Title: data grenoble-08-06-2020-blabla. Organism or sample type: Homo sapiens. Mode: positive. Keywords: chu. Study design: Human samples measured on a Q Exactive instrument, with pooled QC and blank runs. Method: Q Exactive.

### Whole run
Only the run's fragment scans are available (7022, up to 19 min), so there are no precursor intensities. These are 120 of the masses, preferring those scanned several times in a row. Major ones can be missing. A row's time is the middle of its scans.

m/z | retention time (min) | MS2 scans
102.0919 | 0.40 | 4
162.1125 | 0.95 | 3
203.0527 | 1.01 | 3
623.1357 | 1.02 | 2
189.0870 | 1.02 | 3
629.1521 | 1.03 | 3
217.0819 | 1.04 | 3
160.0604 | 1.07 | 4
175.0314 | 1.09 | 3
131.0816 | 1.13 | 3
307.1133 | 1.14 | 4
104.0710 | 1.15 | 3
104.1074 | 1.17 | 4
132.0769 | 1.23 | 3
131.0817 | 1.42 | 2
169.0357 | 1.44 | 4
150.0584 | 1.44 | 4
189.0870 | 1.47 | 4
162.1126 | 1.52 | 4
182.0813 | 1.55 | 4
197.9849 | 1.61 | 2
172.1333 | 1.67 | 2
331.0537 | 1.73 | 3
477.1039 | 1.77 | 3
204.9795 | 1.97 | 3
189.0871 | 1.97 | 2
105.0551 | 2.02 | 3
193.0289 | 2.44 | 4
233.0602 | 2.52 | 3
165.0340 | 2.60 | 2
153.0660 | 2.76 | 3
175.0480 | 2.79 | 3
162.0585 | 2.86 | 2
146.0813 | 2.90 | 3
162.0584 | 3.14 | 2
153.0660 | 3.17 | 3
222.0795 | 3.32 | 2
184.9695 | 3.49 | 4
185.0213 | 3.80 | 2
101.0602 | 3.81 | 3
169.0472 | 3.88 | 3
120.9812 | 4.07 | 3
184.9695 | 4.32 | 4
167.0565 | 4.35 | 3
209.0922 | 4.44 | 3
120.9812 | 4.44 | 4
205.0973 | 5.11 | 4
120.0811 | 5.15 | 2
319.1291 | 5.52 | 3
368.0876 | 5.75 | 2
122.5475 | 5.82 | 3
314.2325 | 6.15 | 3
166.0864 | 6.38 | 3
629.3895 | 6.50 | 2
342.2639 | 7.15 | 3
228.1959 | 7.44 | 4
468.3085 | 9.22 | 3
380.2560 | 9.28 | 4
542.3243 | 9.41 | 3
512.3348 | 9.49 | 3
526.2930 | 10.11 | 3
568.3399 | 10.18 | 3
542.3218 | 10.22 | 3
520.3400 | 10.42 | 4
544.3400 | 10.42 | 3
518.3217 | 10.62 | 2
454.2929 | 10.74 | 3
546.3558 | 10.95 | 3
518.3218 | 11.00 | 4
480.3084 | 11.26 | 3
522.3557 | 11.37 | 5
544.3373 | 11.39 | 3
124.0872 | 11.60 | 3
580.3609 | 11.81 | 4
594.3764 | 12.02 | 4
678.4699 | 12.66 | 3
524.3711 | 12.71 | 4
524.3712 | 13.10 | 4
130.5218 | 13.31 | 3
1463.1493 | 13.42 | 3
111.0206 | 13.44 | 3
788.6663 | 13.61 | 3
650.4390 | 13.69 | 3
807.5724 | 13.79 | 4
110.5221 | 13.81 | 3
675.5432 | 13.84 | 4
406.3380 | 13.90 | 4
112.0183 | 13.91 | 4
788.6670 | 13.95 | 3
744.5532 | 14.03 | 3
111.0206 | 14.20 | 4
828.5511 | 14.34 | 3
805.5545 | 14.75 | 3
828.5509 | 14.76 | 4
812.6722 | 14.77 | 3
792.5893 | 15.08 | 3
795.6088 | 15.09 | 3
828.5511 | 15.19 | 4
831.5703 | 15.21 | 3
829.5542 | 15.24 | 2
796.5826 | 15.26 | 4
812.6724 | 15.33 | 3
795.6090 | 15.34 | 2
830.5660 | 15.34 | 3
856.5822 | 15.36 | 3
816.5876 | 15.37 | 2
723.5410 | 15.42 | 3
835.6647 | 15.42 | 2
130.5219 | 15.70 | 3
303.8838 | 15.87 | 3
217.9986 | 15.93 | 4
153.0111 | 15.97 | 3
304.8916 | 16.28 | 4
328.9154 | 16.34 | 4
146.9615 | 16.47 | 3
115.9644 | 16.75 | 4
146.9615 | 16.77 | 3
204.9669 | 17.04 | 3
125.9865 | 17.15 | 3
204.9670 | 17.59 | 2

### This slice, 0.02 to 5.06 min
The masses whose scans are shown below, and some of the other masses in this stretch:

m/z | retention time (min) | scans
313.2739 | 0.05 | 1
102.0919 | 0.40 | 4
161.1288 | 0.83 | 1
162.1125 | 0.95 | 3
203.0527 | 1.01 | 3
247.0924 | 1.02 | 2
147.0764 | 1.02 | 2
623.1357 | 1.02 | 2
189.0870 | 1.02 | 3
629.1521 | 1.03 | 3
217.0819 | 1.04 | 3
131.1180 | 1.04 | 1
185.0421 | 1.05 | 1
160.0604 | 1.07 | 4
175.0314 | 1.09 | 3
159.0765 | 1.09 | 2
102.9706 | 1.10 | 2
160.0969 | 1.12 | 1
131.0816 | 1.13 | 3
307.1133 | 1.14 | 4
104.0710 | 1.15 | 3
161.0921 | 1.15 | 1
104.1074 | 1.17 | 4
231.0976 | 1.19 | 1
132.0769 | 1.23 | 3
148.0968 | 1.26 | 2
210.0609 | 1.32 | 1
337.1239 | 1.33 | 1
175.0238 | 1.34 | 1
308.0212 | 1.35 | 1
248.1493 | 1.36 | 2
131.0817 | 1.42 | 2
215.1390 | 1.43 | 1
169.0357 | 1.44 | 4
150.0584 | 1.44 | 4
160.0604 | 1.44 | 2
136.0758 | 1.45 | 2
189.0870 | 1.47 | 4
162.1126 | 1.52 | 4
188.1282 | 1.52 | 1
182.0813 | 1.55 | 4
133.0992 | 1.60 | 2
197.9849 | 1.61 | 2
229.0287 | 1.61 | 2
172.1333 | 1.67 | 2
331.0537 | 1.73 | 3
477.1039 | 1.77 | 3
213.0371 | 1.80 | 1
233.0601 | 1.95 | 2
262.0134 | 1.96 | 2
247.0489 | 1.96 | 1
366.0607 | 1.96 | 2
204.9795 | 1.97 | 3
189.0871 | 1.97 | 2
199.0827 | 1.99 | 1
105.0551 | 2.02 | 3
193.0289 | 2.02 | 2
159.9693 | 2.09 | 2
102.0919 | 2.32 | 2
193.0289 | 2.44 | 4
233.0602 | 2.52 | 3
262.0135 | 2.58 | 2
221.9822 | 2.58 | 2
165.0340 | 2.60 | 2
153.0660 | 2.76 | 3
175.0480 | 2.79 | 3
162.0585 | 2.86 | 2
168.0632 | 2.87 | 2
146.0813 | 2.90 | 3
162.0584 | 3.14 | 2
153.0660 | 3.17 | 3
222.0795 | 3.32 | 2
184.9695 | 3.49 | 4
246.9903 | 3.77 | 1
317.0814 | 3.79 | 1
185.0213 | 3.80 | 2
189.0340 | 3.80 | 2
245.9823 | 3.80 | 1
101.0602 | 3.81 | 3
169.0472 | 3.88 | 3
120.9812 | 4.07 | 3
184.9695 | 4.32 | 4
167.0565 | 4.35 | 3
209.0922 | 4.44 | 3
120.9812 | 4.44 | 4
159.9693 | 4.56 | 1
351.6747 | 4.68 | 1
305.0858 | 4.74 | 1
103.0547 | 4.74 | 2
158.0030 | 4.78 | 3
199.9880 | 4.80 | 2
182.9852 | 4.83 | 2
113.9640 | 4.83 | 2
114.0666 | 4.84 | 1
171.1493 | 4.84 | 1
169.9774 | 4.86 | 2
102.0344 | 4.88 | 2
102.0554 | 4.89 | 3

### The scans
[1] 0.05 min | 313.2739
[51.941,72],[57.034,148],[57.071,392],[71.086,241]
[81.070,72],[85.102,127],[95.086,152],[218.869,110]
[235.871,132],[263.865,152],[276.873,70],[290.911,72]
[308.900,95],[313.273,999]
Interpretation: The ion is C19H37O3+. Confidence 1.00.
Assigned peaks: m/z 313.273 precursor; m/z 95.086 C7H11+; m/z 85.102 C6H13+; m/z 81.070 C6H9+; m/z 71.086 C5H11+; m/z 57.071 C4H9+; m/z 57.034 C3H5O+

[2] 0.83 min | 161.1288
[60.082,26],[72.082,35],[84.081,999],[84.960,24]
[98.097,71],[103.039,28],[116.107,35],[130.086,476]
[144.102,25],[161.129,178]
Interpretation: Level 2: N-Methyllysine | C7H16N2O2 | [M+H]+ | C(CCCC(N)C(=O)O)NC.
Assigned peaks: m/z 161.129 precursor; m/z 144.102 C7H14NO2+ (NH3 lost); m/z 130.086 C6H12NO2+ (CH5N lost); m/z 116.107 C6H14NO+ (CH3NO lost); m/z 98.097 C6H12N+ (CH5NO2 lost); m/z 84.081 C5H10N+ (C2H7NO2 lost)

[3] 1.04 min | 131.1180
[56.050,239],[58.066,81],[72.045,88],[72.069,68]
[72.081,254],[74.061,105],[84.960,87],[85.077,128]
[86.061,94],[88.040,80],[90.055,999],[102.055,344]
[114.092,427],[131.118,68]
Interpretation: Ion C6H15N2O+, likely [M+H]+ of C6H14N2O; structure open.

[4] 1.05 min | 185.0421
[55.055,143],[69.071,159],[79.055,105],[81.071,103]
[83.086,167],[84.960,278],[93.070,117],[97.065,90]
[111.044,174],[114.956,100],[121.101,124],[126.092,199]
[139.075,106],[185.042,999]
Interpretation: Fragments with one fitting formula: 55.055 C4H7+.

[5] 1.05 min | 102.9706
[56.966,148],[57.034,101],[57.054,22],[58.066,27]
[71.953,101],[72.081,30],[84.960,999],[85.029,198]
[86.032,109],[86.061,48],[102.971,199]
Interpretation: Mass differences fit H2O to 84.960, CH2O2 to 56.966.

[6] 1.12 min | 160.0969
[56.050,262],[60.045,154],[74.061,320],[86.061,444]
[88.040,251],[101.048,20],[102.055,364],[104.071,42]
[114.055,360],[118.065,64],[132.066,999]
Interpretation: The ion is C7H14NO3+. Confidence 0.99.
Assigned peaks: m/z 132.066 C5H10NO3+ (C2H4 lost); m/z 114.055 C5H8NO2+ (C2H6O lost); m/z 104.071 C4H10NO2+ (C3H4O lost); m/z 102.055 C4H8NO2+ (C3H6O lost); m/z 88.040 C3H6NO2+ (C4H8O lost); m/z 86.061 C4H8NO+ (C3H6O2 lost); m/z 74.061 C3H8NO+ (C4H6O2 lost); m/z 60.045 C2H6NO+; m/z 56.050 C3H6N+

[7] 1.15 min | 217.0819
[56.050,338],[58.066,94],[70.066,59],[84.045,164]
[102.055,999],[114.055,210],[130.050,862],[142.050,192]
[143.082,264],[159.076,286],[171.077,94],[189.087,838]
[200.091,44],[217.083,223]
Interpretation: The ion is C8H13N2O5+. Confidence 1.00.
Assigned peaks: m/z 217.083 precursor; m/z 189.087 C7H13N2O4+ (CO lost); m/z 171.077 C7H11N2O3+ (CH2O2 lost); m/z 159.076 C6H11N2O3+ (C2H2O2 lost); m/z 143.082 C6H11N2O2+ (C2H2O3 lost); m/z 142.050 C6H8NO3+ (C2H5NO2 lost); m/z 130.050 C5H8NO3+ (C3H5NO2 lost); m/z 114.055 C5H8NO2+; m/z 102.055 C4H8NO2+; m/z 84.045 C4H6NO+; m/z 70.066 C4H8N+; m/z 58.066 C3H8N+; m/z 56.050 C3H6N+

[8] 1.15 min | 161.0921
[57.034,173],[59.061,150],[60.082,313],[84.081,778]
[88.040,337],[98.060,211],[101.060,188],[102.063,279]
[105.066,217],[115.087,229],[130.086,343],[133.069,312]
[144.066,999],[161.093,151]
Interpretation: Ion C6H13N2O3+, likely [M+H]+ of C6H12N2O3; structure open. Confidence 0.76.
Ranked candidates for C6H12N2O3 [M+H]+: 2-amino-3-(propanoylamino)propanoic acid, CCC(=O)NCC(N)C(=O)O (0.14); CCC(=O)NC(CN)C(=O)O (in silico) (0.11); none of these (0.75)
Assigned peaks: m/z 161.093 precursor; m/z 144.066 C6H10NO3+ (NH3 lost); m/z 115.087 C5H11N2O+ (CH2O2 lost); m/z 105.066 C3H9N2O2+ (C3H4O lost); m/z 101.060 C5H9O2+ (CH4N2O lost); m/z 98.060 C5H8NO+ (CH5NO2 lost); m/z 88.040 C3H6NO2+ (C3H7NO lost); m/z 84.081 C5H10N+ (CH3NO3 lost); m/z 60.082 C3H10N+; m/z 59.061 C2H7N2+; m/z 57.034 C3H5O+

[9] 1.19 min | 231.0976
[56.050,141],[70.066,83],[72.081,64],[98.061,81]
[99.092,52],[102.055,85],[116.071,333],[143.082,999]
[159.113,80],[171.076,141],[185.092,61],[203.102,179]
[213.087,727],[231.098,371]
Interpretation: Ion C9H15N2O5+, likely [M+H]+ of C9H14N2O5; structure open. Confidence 0.96. Class: Carboxylic acids and derivatives.
Assigned peaks: m/z 231.098 precursor; m/z 213.087 C9H13N2O4+ (H2O lost); m/z 203.102 C8H15N2O4+ (CO lost); m/z 185.092 C8H13N2O3+ (CH2O2 lost); m/z 171.076 C7H11N2O3+ (C2H4O2 lost); m/z 159.113 C7H15N2O2+ (C2O3 lost); m/z 143.082 C6H11N2O2+ (C3H4O3 lost); m/z 116.071 C5H10NO2+; m/z 102.055 C4H8NO2+; m/z 99.092 C5H11N2+; m/z 98.061 C5H8NO+; m/z 72.081 C4H10N+; m/z 70.066 C4H8N+; m/z 56.050 C3H6N+

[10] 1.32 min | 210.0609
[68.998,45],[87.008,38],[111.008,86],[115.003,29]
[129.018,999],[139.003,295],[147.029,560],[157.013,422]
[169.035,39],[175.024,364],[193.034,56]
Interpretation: [M+NH4]+, C6H8O7, O=C(O)CC(O)(CC(=O)O)C(=O)O, Citric acid [level 2].
Assigned peaks: m/z 193.034 C6H9O7+ (NH3 lost); m/z 175.024 C6H7O6+ (H2O + NH3 lost); m/z 157.013 C6H5O5+ (2 H2O + NH3 lost); m/z 147.029 C5H7O5+ (CH5NO2 lost); m/z 129.018 C5H5O4+; m/z 115.003 C4H3O4+; m/z 111.008 C5H3O3+; m/z 87.008 C3H3O3+; m/z 68.998 C3HO2+

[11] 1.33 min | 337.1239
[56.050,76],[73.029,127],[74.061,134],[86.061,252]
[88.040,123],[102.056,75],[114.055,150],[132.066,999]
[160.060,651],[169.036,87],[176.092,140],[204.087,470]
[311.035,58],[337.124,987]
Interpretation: Ion C12H21N2O9+, likely [M+H]+ of C12H20N2O9; structure open. Confidence 0.99. Class: Carboxylic acids and derivatives.
Assigned peaks: m/z 337.124 precursor; m/z 204.087 C8H14NO5+; m/z 176.092 C7H14NO4+; m/z 169.036 C4H9O7+; m/z 160.060 C6H10NO4+; m/z 132.066 C5H10NO3+; m/z 114.055 C5H8NO2+; m/z 102.056 C4H8NO2+; m/z 88.040 C3H6NO2+; m/z 86.061 C4H8NO+; m/z 74.061 C3H8NO+; m/z 73.029 C3H5O2+; m/z 56.050 C3H6N+

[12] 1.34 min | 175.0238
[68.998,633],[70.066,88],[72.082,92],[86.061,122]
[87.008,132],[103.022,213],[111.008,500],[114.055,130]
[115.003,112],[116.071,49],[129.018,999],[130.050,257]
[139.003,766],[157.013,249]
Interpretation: Comes out with scan 10, and the two masses fit one molecule, C6H8O7, as [M+NH4]+ there and [M+H-H2O]+ here. That would make the ion C6H7O6+.
Assigned peaks: m/z 157.013 C6H5O5+ (H2O lost); m/z 129.018 C5H5O4+ (CH2O2 lost); m/z 115.003 C4H3O4+ (C2H4O2 lost); m/z 111.008 C5H3O3+ (CH2O2 + H2O lost); m/z 87.008 C3H3O3+ (C3H4O3 lost); m/z 68.998 C3HO2+

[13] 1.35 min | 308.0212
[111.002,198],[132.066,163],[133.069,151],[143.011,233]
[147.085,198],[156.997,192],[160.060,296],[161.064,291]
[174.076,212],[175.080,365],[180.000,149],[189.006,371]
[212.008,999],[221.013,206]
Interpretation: Unknown.

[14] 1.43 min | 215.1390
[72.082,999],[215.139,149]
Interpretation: Ion C10H19N2O3+, likely [M+H]+ of C10H18N2O3; structure open. Confidence 0.91.
Assigned peaks: m/z 215.139 precursor; m/z 72.082 C4H10N+

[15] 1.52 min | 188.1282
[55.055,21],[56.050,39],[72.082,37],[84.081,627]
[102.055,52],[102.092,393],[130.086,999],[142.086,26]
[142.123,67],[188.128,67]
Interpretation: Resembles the [M+H]+ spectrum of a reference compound (CCC(C)C(NC(C)CC(C)=O)C(=O)O, m/z 216.1594); the precursor differs by -C2H4. So [M+H]+ of C9H17NO3. The link is tentative.
Assigned peaks: m/z 188.128 precursor; m/z 142.123 C8H16NO+ (CH2O2 lost); m/z 142.086 C7H12NO2+ (C2H6O lost); m/z 130.086 C6H12NO2+ (C3H6O lost); m/z 102.092 C5H12NO+ (C4H6O2 lost); m/z 102.055 C4H8NO2+ (C5H10O lost); m/z 84.081 C5H10N+; m/z 72.082 C4H10N+

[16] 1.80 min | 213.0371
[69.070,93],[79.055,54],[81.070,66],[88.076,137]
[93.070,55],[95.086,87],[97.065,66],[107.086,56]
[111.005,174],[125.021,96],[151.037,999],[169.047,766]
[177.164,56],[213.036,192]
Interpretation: Ion C7H10NaO6+, likely [M+Na]+ of C7H10O6; structure open. Confidence 0.97.
Ranked candidates for C7H10O6 [M+Na]+: O=C(O)CC(=O)CC(O)CC(=O)O (in silico) (0.11); CC(=O)C(C(=O)O)C(O)CC(=O)O (in silico) (0.03); 5-hydroxy-6-methoxy-3,6-dioxohexanoic acid, COC(=O)C(O)CC(=O)CC(=O)O (0.03); none of these (0.83)
Assigned peaks: m/z 213.036 precursor; m/z 169.047 C6H10NaO4+ (CO2 lost); m/z 151.037 C6H8NaO3+ (CH2O3 lost); m/z 125.021 C4H6NaO3+ (C3H4O3 lost); m/z 111.005 C3H4NaO3+

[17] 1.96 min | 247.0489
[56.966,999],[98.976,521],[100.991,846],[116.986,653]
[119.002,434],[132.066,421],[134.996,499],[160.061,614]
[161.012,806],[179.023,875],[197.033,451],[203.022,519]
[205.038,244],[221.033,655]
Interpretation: Probably not a sample metabolite as such: calcium adduct ion, CaC8H15O6+. Confidence 0.95.

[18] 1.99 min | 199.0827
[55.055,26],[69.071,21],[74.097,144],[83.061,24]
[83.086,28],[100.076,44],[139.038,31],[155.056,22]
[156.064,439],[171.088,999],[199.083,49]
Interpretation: Ion C7H11N4O3+, likely [M+H]+ of C7H10N4O3; structure open. Confidence 0.98.
Ranked candidates for C7H10N4O3 [M+H]+: 6-Amino-5-(N-methylformylamino)-1-methyluracil, CN(C=O)c1c(N)n(C)c(=O)[nH]c1=O (0.19); none of these (0.81)
Assigned peaks: m/z 199.083 precursor; m/z 171.088 C6H11N4O2+ (CO lost); m/z 156.064 C5H8N4O2+•; m/z 100.076 C5H10NO+ (C2HN3O2 lost)

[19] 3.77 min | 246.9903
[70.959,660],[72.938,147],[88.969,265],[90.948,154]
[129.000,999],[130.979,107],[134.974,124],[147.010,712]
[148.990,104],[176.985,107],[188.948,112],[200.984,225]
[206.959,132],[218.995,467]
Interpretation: Probably not a sample metabolite as such: iron adduct ion, FeC8H10NO3Na+. Confidence 0.88.

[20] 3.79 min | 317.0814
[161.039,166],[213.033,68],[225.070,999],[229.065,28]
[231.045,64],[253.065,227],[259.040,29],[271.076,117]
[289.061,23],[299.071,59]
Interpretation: Tentative composition C20H13O4+. Confidence 0.68.
Ranked candidates for C20H12O4 [M+H]+: 4-(8-Hydroxypyren-7-yl)-2-oxobut-3-enoate, O=C(O)C(=O)C=Cc1cc2ccc3cccc4ccc(c1O)c2c34 (0.18); 4-(7-Hydroxtpyren-8-yl)-2-oxobut-3-enoate, O=C(O)C(=O)C=Cc1c(O)cc2ccc3cccc4ccc1c2c34 (0.14); benzo[a]pyrene-7,8,9,10-tetrol, Oc1c(O)c(O)c2c(cc3ccc4cccc5ccc2c3c45)c1O (0.05); none of these (0.63)
Assigned peaks: m/z 299.071 C20H11O3+ (H2O lost); m/z 271.076 C19H11O2+ (CH2O2 lost)

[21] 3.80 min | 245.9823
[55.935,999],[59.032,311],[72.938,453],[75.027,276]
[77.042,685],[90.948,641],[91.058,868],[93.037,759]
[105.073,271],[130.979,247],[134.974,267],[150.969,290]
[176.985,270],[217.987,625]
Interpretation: No confident match or formula.

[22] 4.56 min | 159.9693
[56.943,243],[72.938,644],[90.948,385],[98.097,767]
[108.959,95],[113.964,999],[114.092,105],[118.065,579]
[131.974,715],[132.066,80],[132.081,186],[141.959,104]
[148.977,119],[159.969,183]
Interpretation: Reads as inorganic or metal-containing ion. Confidence 0.80.

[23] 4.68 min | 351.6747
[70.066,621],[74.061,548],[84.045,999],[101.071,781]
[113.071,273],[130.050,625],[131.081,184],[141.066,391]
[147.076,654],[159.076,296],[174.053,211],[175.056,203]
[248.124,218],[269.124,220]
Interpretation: Fragments with one fitting formula: 147.076 C5H11N2O3+, 130.050 C5H8NO3+, 113.071 C5H9N2O+, 101.071 C4H9N2O+, 84.045 C4H6NO+, 74.061 C3H8NO+, 70.066 C4H8N+. Commonly read as 84.045 (glutamate or glutamine fragment), 70.066 (proline immonium), though other structures fit.

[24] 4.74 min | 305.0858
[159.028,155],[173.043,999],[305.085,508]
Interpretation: Ion C11H14N4NaO5+, likely [M+Na]+ of C11H14N4O5; structure open. This scan alone may not settle the call. Confidence 0.82.

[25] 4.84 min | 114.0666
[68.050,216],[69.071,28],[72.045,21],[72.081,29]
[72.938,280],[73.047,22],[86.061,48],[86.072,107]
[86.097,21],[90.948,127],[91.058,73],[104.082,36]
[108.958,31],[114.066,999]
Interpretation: Tentative composition C4H8N3O+.

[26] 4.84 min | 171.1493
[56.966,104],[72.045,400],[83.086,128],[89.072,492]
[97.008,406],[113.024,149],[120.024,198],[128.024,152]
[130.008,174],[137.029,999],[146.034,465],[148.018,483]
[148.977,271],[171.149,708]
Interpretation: Tentative composition C9H19N2O+. Some main peaks are unassigned, so the spectrum may be mixed.

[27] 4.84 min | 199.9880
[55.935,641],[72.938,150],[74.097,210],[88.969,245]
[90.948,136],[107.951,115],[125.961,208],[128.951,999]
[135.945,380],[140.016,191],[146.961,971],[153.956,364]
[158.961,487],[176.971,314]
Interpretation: Reads as inorganic or metal-containing ion. Confidence 0.80.

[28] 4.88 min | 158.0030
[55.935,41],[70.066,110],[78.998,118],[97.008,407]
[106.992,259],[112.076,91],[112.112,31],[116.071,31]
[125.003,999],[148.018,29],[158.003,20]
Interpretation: No confident match or formula.

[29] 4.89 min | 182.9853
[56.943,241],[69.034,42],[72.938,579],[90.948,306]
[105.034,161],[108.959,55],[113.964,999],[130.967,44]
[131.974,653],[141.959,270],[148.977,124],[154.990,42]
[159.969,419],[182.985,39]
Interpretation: Reads as inorganic or metal-containing ion. Confidence 0.80.

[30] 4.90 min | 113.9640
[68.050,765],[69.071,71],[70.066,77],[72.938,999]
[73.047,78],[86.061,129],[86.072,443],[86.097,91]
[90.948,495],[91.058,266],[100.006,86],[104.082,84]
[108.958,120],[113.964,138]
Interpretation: Probably not a sample metabolite as such: iron adduct ion, FeC2H4NO+. Confidence 0.97.

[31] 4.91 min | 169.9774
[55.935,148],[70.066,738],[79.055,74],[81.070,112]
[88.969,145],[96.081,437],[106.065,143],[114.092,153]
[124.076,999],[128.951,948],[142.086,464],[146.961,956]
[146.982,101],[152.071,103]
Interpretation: Probably not a sample metabolite as such: iron adduct ion, FeC4H6N2O2+. Confidence 0.83.

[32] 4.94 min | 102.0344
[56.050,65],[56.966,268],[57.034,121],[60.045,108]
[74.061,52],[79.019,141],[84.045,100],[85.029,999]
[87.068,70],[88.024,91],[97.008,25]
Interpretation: Not annotated.

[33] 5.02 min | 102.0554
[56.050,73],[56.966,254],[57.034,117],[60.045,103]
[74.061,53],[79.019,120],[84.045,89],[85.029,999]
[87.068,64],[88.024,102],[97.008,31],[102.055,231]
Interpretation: Ion C4H8NO2+, likely [M+H]+ of C4H7NO2; structure open. Confidence 0.75.
Ranked candidates for C4H7NO2 [M+H]+: Acetoacetamide, CC(=O)CC(N)=O (0.27); none of these (0.73)
Assigned peaks: m/z 102.055 precursor; m/z 85.029 C4H5O2+ (NH3 lost); m/z 84.045 C4H6NO+ (H2O lost); m/z 74.061 C3H8NO+ (CO lost); m/z 60.045 C2H6NO+ (C2H2O lost); m/z 57.034 C3H5O+ (CH3NO lost); m/z 56.050 C3H6N+ (CH2O2 lost)

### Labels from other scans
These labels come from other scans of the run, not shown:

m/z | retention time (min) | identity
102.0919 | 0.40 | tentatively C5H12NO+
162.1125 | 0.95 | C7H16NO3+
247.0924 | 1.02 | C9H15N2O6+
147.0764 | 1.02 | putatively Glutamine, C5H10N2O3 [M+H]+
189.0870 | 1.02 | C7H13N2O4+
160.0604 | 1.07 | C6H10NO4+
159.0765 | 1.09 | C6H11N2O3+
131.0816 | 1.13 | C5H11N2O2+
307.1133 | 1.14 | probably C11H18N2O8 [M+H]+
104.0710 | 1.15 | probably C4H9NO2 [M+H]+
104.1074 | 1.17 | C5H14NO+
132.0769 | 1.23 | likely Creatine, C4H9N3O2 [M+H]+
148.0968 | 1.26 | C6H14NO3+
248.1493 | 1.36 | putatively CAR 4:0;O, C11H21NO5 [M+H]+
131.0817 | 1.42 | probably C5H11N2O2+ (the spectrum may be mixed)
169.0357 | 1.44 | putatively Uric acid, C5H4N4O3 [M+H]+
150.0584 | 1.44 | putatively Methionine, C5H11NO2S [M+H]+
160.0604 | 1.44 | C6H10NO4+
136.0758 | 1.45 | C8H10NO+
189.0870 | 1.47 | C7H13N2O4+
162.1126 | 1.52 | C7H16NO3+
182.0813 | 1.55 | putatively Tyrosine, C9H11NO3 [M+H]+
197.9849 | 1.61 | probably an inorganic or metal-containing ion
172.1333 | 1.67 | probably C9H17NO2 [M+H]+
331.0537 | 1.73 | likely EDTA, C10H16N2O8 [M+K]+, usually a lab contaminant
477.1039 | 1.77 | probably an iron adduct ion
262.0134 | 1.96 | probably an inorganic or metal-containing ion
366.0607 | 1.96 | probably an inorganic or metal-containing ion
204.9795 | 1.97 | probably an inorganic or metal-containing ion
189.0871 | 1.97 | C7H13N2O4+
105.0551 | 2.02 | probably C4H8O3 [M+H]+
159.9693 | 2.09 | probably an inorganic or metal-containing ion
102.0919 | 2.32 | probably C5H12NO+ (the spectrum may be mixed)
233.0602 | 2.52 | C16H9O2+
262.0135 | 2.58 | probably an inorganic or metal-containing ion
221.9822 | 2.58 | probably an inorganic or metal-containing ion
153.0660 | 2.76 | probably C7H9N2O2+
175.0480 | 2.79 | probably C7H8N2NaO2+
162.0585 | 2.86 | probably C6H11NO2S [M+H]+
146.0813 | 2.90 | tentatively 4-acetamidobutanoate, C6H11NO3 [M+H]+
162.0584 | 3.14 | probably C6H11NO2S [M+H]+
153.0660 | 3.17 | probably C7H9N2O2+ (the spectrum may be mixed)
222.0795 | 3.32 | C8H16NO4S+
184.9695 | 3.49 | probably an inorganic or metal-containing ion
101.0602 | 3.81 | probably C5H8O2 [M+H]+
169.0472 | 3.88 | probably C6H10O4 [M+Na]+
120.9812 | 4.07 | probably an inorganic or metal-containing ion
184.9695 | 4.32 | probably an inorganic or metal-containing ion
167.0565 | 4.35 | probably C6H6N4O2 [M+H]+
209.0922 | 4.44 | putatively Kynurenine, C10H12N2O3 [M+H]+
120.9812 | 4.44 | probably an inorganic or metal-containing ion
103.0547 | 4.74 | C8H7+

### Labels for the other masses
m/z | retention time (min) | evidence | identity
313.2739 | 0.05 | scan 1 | C19H37O3+
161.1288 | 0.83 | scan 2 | putatively N-Methyllysine, C7H16N2O2 [M+H]+
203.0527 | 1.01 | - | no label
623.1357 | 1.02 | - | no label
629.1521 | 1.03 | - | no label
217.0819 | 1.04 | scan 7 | C8H13N2O5+
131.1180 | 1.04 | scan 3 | probably C6H14N2O [M+H]+
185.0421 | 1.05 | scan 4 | no label
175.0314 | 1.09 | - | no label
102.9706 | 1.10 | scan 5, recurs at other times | no label (perhaps background, or a peak's tail)
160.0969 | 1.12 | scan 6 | C7H14NO3+
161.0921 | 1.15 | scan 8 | probably C6H12N2O3 [M+H]+
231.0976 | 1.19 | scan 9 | probably C9H14N2O5 [M+H]+
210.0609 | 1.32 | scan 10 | putatively Citric acid, C6H8O7 [M+NH4]+
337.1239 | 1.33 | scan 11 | probably C12H20N2O9 [M+H]+
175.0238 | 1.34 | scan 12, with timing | probably [M+H-H2O]+ of the molecule that gives 210.0609 (putatively Citric acid)
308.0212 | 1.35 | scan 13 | no label
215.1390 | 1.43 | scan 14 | probably C10H18N2O3 [M+H]+
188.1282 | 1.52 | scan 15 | probably C9H17NO3 [M+H]+
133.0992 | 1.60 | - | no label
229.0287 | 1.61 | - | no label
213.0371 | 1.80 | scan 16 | probably C7H10O6 [M+Na]+
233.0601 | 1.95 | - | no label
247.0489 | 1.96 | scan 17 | probably a calcium adduct ion
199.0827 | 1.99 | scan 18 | probably C7H10N4O3 [M+H]+
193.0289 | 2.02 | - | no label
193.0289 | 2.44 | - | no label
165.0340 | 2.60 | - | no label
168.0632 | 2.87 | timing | probably [M+Na]+ of the molecule that gives 146.0813 (tentatively 4-acetamidobutanoate)
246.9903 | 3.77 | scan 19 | probably an iron adduct ion
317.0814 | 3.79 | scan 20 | tentatively C20H13O4+
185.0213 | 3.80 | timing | probably [M+K]+ of the molecule that gives 169.0472 (C6H10O4)
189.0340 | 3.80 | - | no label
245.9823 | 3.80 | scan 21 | no label
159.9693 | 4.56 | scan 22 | probably an inorganic or metal-containing ion
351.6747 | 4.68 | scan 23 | no label
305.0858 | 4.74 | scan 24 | probably C11H14N4O5 [M+Na]+
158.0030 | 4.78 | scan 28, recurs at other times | no label (perhaps background, or a peak's tail)
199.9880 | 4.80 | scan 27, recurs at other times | probably an inorganic or metal-containing ion (perhaps background, or a peak's tail)
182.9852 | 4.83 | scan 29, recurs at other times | probably an inorganic or metal-containing ion (perhaps background, or a peak's tail)
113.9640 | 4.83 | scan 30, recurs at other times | probably an iron adduct ion (perhaps background, or a peak's tail)
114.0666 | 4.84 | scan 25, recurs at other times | tentatively C4H8N3O+ (perhaps background, or a peak's tail)
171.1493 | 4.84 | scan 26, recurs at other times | tentatively C9H19N2O+ (the spectrum may be mixed) (perhaps background, or a peak's tail)
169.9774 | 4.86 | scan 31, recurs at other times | probably an iron adduct ion (perhaps background, or a peak's tail)
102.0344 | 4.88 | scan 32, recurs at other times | no label (perhaps background, or a peak's tail)
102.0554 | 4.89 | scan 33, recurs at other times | probably C4H7NO2 [M+H]+ (perhaps background, or a peak's tail)

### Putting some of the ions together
- At 1.32 min, 2 masses probably come from one molecule, putatively Citric acid (C6H8O7): 210.0609 [M+NH4]+ and 175.0238 [M+H-H2O]+.
- At 2.90 min, 2 masses probably come from one molecule, tentatively 4-acetamidobutanoate (C6H11NO3): 146.0813 [M+H]+ and 168.0632 [M+Na]+.
- At 3.88 min, 2 masses probably come from one molecule, C6H10O4: 169.0472 [M+Na]+ and 185.0213 [M+K]+.